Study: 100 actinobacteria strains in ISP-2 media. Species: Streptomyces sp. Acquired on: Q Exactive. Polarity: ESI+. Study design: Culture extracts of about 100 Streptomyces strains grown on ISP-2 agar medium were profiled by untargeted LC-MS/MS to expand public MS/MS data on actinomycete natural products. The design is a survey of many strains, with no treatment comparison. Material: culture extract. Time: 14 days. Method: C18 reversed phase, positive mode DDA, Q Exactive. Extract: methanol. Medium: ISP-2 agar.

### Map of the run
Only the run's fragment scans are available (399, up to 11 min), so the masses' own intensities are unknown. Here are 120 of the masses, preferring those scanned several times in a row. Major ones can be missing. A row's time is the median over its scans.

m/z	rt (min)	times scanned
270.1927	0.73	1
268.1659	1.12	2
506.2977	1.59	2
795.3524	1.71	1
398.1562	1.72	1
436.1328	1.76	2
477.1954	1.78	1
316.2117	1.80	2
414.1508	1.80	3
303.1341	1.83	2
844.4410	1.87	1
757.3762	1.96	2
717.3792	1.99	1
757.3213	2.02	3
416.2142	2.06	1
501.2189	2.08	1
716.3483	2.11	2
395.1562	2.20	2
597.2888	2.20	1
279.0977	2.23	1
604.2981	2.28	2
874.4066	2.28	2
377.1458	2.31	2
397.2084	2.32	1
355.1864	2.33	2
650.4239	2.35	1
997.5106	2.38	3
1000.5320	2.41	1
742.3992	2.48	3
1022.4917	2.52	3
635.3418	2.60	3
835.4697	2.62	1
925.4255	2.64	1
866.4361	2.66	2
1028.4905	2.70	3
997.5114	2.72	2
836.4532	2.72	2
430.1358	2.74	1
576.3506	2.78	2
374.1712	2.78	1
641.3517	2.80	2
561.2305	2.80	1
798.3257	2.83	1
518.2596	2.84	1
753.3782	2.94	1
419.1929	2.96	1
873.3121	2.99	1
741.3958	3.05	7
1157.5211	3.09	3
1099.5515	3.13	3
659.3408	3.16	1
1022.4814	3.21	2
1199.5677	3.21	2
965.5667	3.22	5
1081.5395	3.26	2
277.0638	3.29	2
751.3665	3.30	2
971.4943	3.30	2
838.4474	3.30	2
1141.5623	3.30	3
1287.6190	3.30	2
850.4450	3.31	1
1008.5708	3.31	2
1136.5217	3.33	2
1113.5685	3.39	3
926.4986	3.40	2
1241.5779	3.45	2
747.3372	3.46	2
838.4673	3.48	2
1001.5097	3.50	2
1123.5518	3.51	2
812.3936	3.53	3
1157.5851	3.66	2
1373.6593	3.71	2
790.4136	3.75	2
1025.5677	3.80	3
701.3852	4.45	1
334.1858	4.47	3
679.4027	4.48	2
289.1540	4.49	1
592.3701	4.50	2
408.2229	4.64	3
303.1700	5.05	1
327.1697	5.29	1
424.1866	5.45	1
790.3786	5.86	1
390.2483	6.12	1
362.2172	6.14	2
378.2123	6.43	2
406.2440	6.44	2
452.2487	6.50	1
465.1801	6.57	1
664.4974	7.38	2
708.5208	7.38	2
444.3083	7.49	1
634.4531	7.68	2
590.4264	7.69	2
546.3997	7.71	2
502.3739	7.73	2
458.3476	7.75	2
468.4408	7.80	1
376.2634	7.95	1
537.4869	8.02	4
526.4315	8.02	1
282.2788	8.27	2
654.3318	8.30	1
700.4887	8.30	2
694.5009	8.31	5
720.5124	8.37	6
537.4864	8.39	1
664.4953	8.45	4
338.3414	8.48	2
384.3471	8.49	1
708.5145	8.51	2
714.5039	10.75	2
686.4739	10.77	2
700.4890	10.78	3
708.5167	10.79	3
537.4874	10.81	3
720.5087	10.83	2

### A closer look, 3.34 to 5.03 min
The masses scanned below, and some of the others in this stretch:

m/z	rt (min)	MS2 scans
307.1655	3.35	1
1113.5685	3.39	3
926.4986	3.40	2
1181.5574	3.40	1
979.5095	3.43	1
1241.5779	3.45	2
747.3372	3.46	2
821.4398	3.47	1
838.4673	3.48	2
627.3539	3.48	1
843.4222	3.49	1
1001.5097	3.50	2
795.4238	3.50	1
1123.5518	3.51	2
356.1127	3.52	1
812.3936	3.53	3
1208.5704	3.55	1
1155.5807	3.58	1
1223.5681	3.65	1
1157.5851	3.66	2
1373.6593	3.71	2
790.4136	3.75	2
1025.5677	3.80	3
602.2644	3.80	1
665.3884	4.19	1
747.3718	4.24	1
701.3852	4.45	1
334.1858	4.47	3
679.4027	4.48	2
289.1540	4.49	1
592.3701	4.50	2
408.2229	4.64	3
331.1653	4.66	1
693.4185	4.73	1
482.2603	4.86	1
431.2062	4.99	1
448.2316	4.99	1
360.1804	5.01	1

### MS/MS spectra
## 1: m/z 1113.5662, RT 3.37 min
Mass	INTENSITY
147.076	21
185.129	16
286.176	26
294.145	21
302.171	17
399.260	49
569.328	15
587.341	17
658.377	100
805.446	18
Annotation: Small ions: 147.076 C5H11N2O3+.

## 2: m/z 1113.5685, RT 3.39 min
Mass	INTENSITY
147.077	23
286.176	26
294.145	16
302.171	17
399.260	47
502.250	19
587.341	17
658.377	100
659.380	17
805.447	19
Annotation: Small ions: 147.077 C5H11N2O3+.

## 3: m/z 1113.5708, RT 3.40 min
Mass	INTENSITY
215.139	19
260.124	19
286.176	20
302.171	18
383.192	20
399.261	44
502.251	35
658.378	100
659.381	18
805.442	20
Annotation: Not annotated.

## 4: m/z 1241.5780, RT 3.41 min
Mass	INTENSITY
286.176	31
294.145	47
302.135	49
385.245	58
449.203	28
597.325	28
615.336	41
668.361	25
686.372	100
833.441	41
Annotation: Not annotated.

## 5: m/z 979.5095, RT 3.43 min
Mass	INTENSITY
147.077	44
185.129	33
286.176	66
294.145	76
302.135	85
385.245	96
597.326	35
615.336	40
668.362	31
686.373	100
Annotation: Small ions: 147.077 C5H11N2O3+.

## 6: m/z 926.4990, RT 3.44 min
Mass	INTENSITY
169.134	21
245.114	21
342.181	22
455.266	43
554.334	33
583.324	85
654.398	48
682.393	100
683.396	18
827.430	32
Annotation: Tentatively CCC(C)C(NC(=O)C(Cc1ccccc1)NC(=O)C1CCCN1C(=O)C1CCCN1C(=O)C(N)C(C)C)C(=O)NC(CCC(N)=O)C(=O)N1CCCC1C(=O)NC(CCC(=O)O)C(=O)O or a related isomer (C45H67N9O12, [M+H]+).
Assigned peaks:
- 169.134 = C9H17N2O+
- 342.181 = C19H24N3O3+
- 827.430 = C40H59N8O11+ (C5H9NO lost)

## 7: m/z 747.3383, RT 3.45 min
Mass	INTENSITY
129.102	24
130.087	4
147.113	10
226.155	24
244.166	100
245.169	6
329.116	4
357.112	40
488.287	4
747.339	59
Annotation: Small ions: 147.113 C6H15N2O2+, 129.102 C6H13N2O+.

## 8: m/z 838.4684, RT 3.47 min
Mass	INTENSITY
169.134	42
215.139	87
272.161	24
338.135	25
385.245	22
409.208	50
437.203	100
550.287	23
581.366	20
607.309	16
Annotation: Tentative composition C38H64N9O12+. This ion alone may not settle the call.
Assigned peaks:
- 169.134 = C9H17N2O+
- 215.139 = C10H19N2O3+

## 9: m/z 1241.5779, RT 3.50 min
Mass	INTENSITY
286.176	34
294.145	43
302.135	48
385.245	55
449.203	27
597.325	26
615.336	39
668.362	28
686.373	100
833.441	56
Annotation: No confident match or formula.

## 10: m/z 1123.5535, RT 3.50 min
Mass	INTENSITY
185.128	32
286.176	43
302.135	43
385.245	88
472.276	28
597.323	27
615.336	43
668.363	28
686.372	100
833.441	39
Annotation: Unknown.

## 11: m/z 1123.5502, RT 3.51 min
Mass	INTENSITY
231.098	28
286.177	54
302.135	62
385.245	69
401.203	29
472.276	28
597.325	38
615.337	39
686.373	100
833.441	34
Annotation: No confident match or formula.

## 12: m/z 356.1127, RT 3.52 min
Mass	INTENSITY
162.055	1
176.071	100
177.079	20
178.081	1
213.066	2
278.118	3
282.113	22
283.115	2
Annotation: Tentative composition C19H18NO6+.
Assigned peaks:
- 176.071 = C10H10NO2+ (C9H8O4 lost)
- 177.079 = C10H11NO2+•
- 282.113 = C17H16NO3+ (C2H2O3 lost)

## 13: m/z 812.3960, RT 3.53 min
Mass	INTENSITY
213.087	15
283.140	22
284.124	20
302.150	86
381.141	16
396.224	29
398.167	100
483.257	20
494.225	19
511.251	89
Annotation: Ion C38H54N9O11+, likely [M+H]+ of C38H53N9O11; structure open.
Assigned peaks:
- 213.087 = C9H13N2O4+
- 302.150 = C16H20N3O3+

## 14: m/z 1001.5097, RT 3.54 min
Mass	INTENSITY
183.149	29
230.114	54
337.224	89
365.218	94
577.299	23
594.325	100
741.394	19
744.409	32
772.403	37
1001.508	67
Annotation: Tentatively CCC(C)C(NC(=O)C1CCCN1C(=O)CNC(=O)C1CCCN1C(=O)C(Cc1ccccc1)NC(=O)C1CCCN1C(=O)C(N)Cc1ccc(O)cc1)C(=O)N1CCCC1C(=O)NC(CC(N)=O)C(=O)O or a related isomer (C50H68N10O12, [M+H]+). Class: Carboxylic acids and derivatives.
Ranked candidates for C50H68N10O12 [M+H]+:
- CCC(C)C(NC(=O)C1CCCN1C(=O)CNC(=O)C1CCCN1C(=O)C(Cc1ccccc1)NC(=O)C1CCCN1C(=O)C(N)Cc1ccc(O)cc1)C(=O)N1CCCC1C(=O)NC(CC(N)=O)C(=O)O, p=0.38
- not listed, p=0.62
Assigned peaks:
- 183.149 = C10H19N2O+
- 1001.508 = C50H69N10O12+ (precursor)

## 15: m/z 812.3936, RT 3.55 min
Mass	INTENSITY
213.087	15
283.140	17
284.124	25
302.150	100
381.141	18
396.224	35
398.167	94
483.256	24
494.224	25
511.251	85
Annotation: Ion C38H54N9O11+, likely [M+H]+ of C38H53N9O11; structure open.
Assigned peaks:
- 213.087 = C9H13N2O4+
- 302.150 = C16H20N3O3+

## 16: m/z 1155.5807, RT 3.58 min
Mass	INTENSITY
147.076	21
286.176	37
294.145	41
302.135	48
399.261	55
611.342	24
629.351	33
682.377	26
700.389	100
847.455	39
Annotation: Small ions: 147.076 C5H11N2O3+.

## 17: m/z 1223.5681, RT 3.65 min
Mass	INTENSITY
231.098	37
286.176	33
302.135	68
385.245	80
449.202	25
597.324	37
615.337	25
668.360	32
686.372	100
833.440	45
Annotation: Unknown.

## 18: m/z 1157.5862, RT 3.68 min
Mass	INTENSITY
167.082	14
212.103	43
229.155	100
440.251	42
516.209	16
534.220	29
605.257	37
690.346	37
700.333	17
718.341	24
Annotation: Small ions: 167.082 C8H11N2O2+.

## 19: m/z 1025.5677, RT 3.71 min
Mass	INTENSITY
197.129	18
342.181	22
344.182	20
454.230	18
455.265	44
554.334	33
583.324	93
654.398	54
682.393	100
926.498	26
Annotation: Tentative composition C50H77N10O13+.
Assigned peaks:
- 197.129 = C10H17N2O2+
- 342.181 = C19H24N3O3+
- 926.498 = C45H68N9O12+ (C5H9NO lost)

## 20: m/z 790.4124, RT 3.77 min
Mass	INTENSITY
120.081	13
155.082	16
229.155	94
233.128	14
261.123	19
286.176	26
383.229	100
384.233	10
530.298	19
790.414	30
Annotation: [M+H]+ of C41H55N7O9; probably CCC(C)C(NC(=O)C1CCCN1C(=O)CNC(=O)C1CCCN1C(=O)C(Cc1ccccc1)NC(=O)C1CCCN1C(=O)C(N)Cc1ccc(O)cc1)C(=O)O or a near isomer.
Assigned peaks:
- 120.081 = C8H10N+
- 155.082 = C7H11N2O2+
- 229.155 = C11H21N2O3+
- 233.128 = C13H17N2O2+
- 261.123 = C14H17N2O3+
- 530.298 = C27H40N5O6+
- 790.414 = C41H56N7O9+ (precursor)

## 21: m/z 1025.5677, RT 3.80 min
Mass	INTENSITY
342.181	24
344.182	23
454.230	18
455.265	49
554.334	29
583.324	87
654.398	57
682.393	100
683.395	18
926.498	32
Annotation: Tentative composition C50H77N10O13+.
Assigned peaks:
- 342.181 = C19H24N3O3+
- 926.498 = C45H68N9O12+ (C5H9NO lost)

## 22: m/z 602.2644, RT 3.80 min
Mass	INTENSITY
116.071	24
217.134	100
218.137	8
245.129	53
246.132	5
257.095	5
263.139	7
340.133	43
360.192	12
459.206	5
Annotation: Ion C29H40N5O7S+, likely [M+H]+ of C29H39N5O7S; structure open.
Ranked candidates for C29H39N5O7S [M+H]+:
- CSCCC(NC(=O)C1CCC(=O)N1)C(=O)N1CCCC1C(=O)NC(Cc1ccccc1)C(=O)N1CCCC1C(=O)O (in silico), p=0.22
- not listed, p=0.78
Assigned peaks:
- 116.071 = C5H10NO2+
- 217.134 = C13H17N2O+
- 245.129 = C14H17N2O2+
- 263.139 = C14H19N2O3+
- 340.133 = C15H22N3O4S+
- 459.206 = C23H31N4O4S+ (C6H9NO3 lost)

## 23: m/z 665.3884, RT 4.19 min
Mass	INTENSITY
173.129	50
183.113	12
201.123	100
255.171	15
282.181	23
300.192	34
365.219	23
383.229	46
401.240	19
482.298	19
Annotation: Ion C32H53N6O9+, likely [M+H]+ of C32H52N6O9; structure open.
Assigned peaks:
- 173.129 = C8H17N2O2+
- 183.113 = C9H15N2O2+
- 201.123 = C9H17N2O3+
- 255.171 = C13H23N2O3+
- 282.181 = C14H24N3O3+
- 300.192 = C14H26N3O4+
- 401.240 = C18H33N4O6+
- 482.298 = C23H40N5O6+ (C9H13NO3 lost)

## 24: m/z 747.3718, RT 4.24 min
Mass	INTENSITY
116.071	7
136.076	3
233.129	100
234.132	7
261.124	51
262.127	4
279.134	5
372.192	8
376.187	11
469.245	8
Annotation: Ion C39H51N6O9+, likely [M+H]+ of C39H50N6O9; structure open.
Assigned peaks:
- 116.071 = C5H10NO2+
- 233.129 = C13H17N2O2+
- 261.124 = C14H17N2O3+
- 372.192 = C20H26N3O4+
- 376.187 = C19H26N3O5+

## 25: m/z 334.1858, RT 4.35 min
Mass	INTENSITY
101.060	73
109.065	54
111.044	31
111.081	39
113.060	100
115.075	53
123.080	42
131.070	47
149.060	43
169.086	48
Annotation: Ion C15H28NO7+, likely [M+NH4]+ of C15H24O7; structure open.
Assigned peaks:
- 101.060 = C5H9O2+
- 109.065 = C7H9O+
- 111.044 = C6H7O2+
- 111.081 = C7H11O+
- 113.060 = C6H9O2+
- 115.075 = C6H11O2+
- 123.080 = C8H11O+
- 131.070 = C6H11O3+
- 149.060 = C9H9O2+
- 169.086 = C9H13O3+ (C6H15NO4 lost)

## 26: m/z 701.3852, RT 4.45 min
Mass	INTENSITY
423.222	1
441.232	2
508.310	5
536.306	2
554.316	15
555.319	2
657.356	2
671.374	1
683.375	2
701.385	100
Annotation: Ion C33H54N6NaO9+, likely [M+Na]+ of C33H54N6O9; structure open.
Assigned peaks:
- 657.356 = C31H50N6NaO8+ (C2H4O lost)
- 671.374 = C32H52N6NaO8+ (CH2O lost)
- 683.375 = C33H52N6NaO8+ (H2O lost)
- 701.385 = C33H54N6NaO9+ (precursor)

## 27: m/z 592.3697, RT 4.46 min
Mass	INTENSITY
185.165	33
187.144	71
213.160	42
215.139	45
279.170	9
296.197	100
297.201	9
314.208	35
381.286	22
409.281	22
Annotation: Ion C30H50N5O7+, likely [M+H]+ of C30H49N5O7; structure open.
Assigned peaks:
- 185.165 = C10H21N2O+
- 187.144 = C9H19N2O2+
- 213.160 = C11H21N2O2+
- 215.139 = C10H19N2O3+
- 279.170 = C15H23N2O3+
- 296.197 = C15H26N3O3+
- 314.208 = C15H28N3O4+
- 409.281 = C21H37N4O4+ (C9H13NO3 lost)

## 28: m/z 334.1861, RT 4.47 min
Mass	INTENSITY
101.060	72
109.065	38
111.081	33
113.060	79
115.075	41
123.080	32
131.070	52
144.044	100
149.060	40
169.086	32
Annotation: Tentative composition C15H28NO7+. A better scan would help confirm this.
Assigned peaks:
- 101.060 = C5H9O2+
- 109.065 = C7H9O+
- 111.081 = C7H11O+
- 113.060 = C6H9O2+
- 115.075 = C6H11O2+
- 123.080 = C8H11O+
- 131.070 = C6H11O3+
- 149.060 = C9H9O2+
- 169.086 = C9H13O3+ (C6H15NO4 lost)

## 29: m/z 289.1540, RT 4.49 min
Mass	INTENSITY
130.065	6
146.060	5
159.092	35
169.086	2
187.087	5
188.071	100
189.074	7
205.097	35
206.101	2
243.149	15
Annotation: Neutral formula C16H20N2O3 ([M+H]+); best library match Trp-C5:0, SMILES C(C)CCC(=O)NC(Cc1c[nH]c2ccccc12)C(=O)O.
Assigned peaks:
- 130.065 = C9H8N+ indolylmethyl (quinolinium)
- 146.060 = C9H8NO+ (C7H13NO2 lost)
- 159.092 = C10H11N2+ tryptophan immonium
- 187.087 = C11H11N2O+ (C5H10O2 lost)
- 188.071 = C11H10NO2+ (C5H11NO lost)
- 205.097 = C11H13N2O2+ (C5H8O lost)
- 243.149 = C15H19N2O+ (CH2O2 lost)

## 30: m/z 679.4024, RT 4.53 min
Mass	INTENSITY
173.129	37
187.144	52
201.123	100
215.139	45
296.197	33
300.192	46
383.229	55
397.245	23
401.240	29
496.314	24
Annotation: Appears at about the same time as scan 26, and the two masses fit one molecule, C33H54N6O9, as [M+Na]+ there and [M+H]+ here. The ion is then C33H55N6O9+.
Assigned peaks:
- 173.129 = C8H17N2O2+
- 187.144 = C9H19N2O2+
- 201.123 = C9H17N2O3+
- 215.139 = C10H19N2O3+
- 296.197 = C15H26N3O3+
- 300.192 = C14H26N3O4+
- 401.240 = C18H33N4O6+
- 496.314 = C24H42N5O6+ (C9H13NO3 lost)

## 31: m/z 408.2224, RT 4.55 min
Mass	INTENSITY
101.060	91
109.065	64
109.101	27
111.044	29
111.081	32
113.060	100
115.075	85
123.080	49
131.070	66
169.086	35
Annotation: Tentative composition C18H34NO9+.
Assigned peaks:
- 101.060 = C5H9O2+
- 109.065 = C7H9O+
- 109.101 = C8H13+
- 111.044 = C6H7O2+
- 111.081 = C7H11O+
- 113.060 = C6H9O2+
- 115.075 = C6H11O2+
- 123.080 = C8H11O+
- 131.070 = C6H11O3+
- 169.086 = C9H13O3+

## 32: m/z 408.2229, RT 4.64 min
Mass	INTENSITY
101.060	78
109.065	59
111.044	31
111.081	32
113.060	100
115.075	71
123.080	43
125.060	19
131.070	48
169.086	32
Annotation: Ion C18H34NO9+, likely [M+NH4]+ of C18H30O9; structure open.
Assigned peaks:
- 101.060 = C5H9O2+
- 109.065 = C7H9O+
- 111.044 = C6H7O2+
- 111.081 = C7H11O+
- 113.060 = C6H9O2+
- 115.075 = C6H11O2+
- 123.080 = C8H11O+
- 125.060 = C7H9O2+
- 131.070 = C6H11O3+
- 169.086 = C9H13O3+

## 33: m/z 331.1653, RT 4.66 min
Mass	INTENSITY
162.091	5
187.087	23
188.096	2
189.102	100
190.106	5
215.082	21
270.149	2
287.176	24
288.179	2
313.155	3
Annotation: Ion C18H23N2O4+, likely [M+H]+ of C18H22N2O4; structure open. Class: Indoles and derivatives.
Assigned peaks:
- 162.091 = C10H12NO+ (C8H11NO3 lost)
- 187.087 = C11H11N2O+ (C7H12O3 lost)
- 189.102 = C11H13N2O+ (C7H10O3 lost)
- 215.082 = C12H11N2O2+ (C6H12O2 lost)
- 287.176 = C17H23N2O2+ (CO2 lost)

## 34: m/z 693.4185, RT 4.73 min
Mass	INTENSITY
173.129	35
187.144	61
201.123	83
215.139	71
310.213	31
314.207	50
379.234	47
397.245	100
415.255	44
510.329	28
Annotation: Ion C34H57N6O9+, likely [M+H]+ of C34H56N6O9; structure open.
Assigned peaks:
- 173.129 = C8H17N2O2+
- 187.144 = C9H19N2O2+
- 201.123 = C9H17N2O3+
- 215.139 = C10H19N2O3+
- 310.213 = C16H28N3O3+
- 314.207 = C15H28N3O4+
- 415.255 = C19H35N4O6+
- 510.329 = C25H44N5O6+ (C9H13NO3 lost)

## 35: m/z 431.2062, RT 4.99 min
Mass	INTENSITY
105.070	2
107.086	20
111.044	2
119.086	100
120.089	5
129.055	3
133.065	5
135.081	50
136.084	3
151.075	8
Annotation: Ion formula C24H31O7+; adduct and structure open.
Assigned peaks:
- 107.086 = C8H11+
- 119.086 = C9H11+
- 133.065 = C9H9O+
- 135.081 = C9H11O+
- 151.075 = C9H11O2+

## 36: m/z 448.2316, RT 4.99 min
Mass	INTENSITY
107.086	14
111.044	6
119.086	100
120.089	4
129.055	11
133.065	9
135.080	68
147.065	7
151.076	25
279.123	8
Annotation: Ion C24H34NO7+, likely [M+NH4]+ of C24H30O7; structure open.
Assigned peaks:
- 107.086 = C8H11+
- 111.044 = C6H7O2+
- 119.086 = C9H11+
- 129.055 = C6H9O3+
- 133.065 = C9H9O+
- 135.080 = C9H11O+
- 147.065 = C6H11O4+
- 151.076 = C9H11O2+
- 279.123 = C15H19O5+ (C9H15NO2 lost)

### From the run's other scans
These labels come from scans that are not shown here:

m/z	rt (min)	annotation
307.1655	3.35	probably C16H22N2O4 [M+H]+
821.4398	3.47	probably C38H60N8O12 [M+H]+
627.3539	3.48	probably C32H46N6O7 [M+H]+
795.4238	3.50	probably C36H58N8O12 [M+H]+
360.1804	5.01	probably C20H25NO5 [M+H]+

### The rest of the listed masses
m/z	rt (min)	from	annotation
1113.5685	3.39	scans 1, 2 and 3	unknown
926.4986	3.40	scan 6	tentatively CCC(C)C(NC(=O)C(Cc1ccccc1)NC(=O)C1CCCN1C(=O)C1CCCN1C(=O)C(N)C(C)C)C(=O)NC(CCC(N)=O)C(=O)N1CCCC1C(=O)NC(CCC(=O)O)C(=O)O or an isomer, C45H67N9O12 [M+H]+
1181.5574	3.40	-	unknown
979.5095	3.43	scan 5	unknown
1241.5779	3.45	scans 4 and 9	unknown
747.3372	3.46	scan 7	unknown
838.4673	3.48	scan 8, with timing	probably [M+NH4]+ of the molecule that gives 821.4398 (C38H60N8O12)
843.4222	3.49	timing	probably [M+Na]+ of the molecule that gives 821.4398 (C38H60N8O12)
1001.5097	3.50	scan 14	tentatively CCC(C)C(NC(=O)C1CCCN1C(=O)CNC(=O)C1CCCN1C(=O)C(Cc1ccccc1)NC(=O)C1CCCN1C(=O)C(N)Cc1ccc(O)cc1)C(=O)N1CCCC1C(=O)NC(CC(N)=O)C(=O)O or an isomer, C50H68N10O12 [M+H]+
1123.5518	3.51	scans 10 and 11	unknown
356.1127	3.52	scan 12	tentatively C19H18NO6+
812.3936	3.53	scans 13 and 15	probably C38H53N9O11 [M+H]+
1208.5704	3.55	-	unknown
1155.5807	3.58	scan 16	unknown
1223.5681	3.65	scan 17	unknown
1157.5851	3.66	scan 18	unknown
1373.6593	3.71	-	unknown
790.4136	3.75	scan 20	likely CCC(C)C(NC(=O)C1CCCN1C(=O)CNC(=O)C1CCCN1C(=O)C(Cc1ccccc1)NC(=O)C1CCCN1C(=O)C(N)Cc1ccc(O)cc1)C(=O)O or an isomer, C41H55N7O9 [M+H]+
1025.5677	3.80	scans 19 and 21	tentatively C50H77N10O13+
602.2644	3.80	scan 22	probably C29H39N5O7S [M+H]+
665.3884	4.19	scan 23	probably C32H52N6O9 [M+H]+
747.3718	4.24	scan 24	probably C39H50N6O9 [M+H]+
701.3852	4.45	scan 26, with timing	probably [M+Na]+ of the molecule that gives 679.4027 (C33H54N6O9)
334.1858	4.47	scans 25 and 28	probably C15H24O7 [M+NH4]+
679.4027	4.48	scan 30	probably C33H54N6O9 [M+H]+
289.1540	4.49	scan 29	putatively Trp-C5:0, C16H20N2O3 [M+H]+
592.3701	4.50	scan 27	probably C30H49N5O7 [M+H]+
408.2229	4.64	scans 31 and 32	probably C18H30O9 [M+NH4]+
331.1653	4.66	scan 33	probably C18H22N2O4 [M+H]+
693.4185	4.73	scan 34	probably C34H56N6O9 [M+H]+
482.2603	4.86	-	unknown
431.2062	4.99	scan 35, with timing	probably [M+H]+ of the molecule that gives 448.2316 (C24H30O7)
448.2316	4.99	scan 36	probably C24H30O7 [M+NH4]+

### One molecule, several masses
- At 3.47 min, 3 masses probably come from one molecule, C38H60N8O12: 821.4398 [M+H]+, 843.4222 [M+Na]+ and 838.4673 [M+NH4]+.
- At 4.48 min, 2 masses probably come from one molecule, C33H54N6O9: 679.4027 [M+H]+ and 701.3852 [M+Na]+.
- At 4.99 min, 2 masses probably come from one molecule, C24H30O7: 448.2316 [M+NH4]+ and 431.2062 [M+H]+.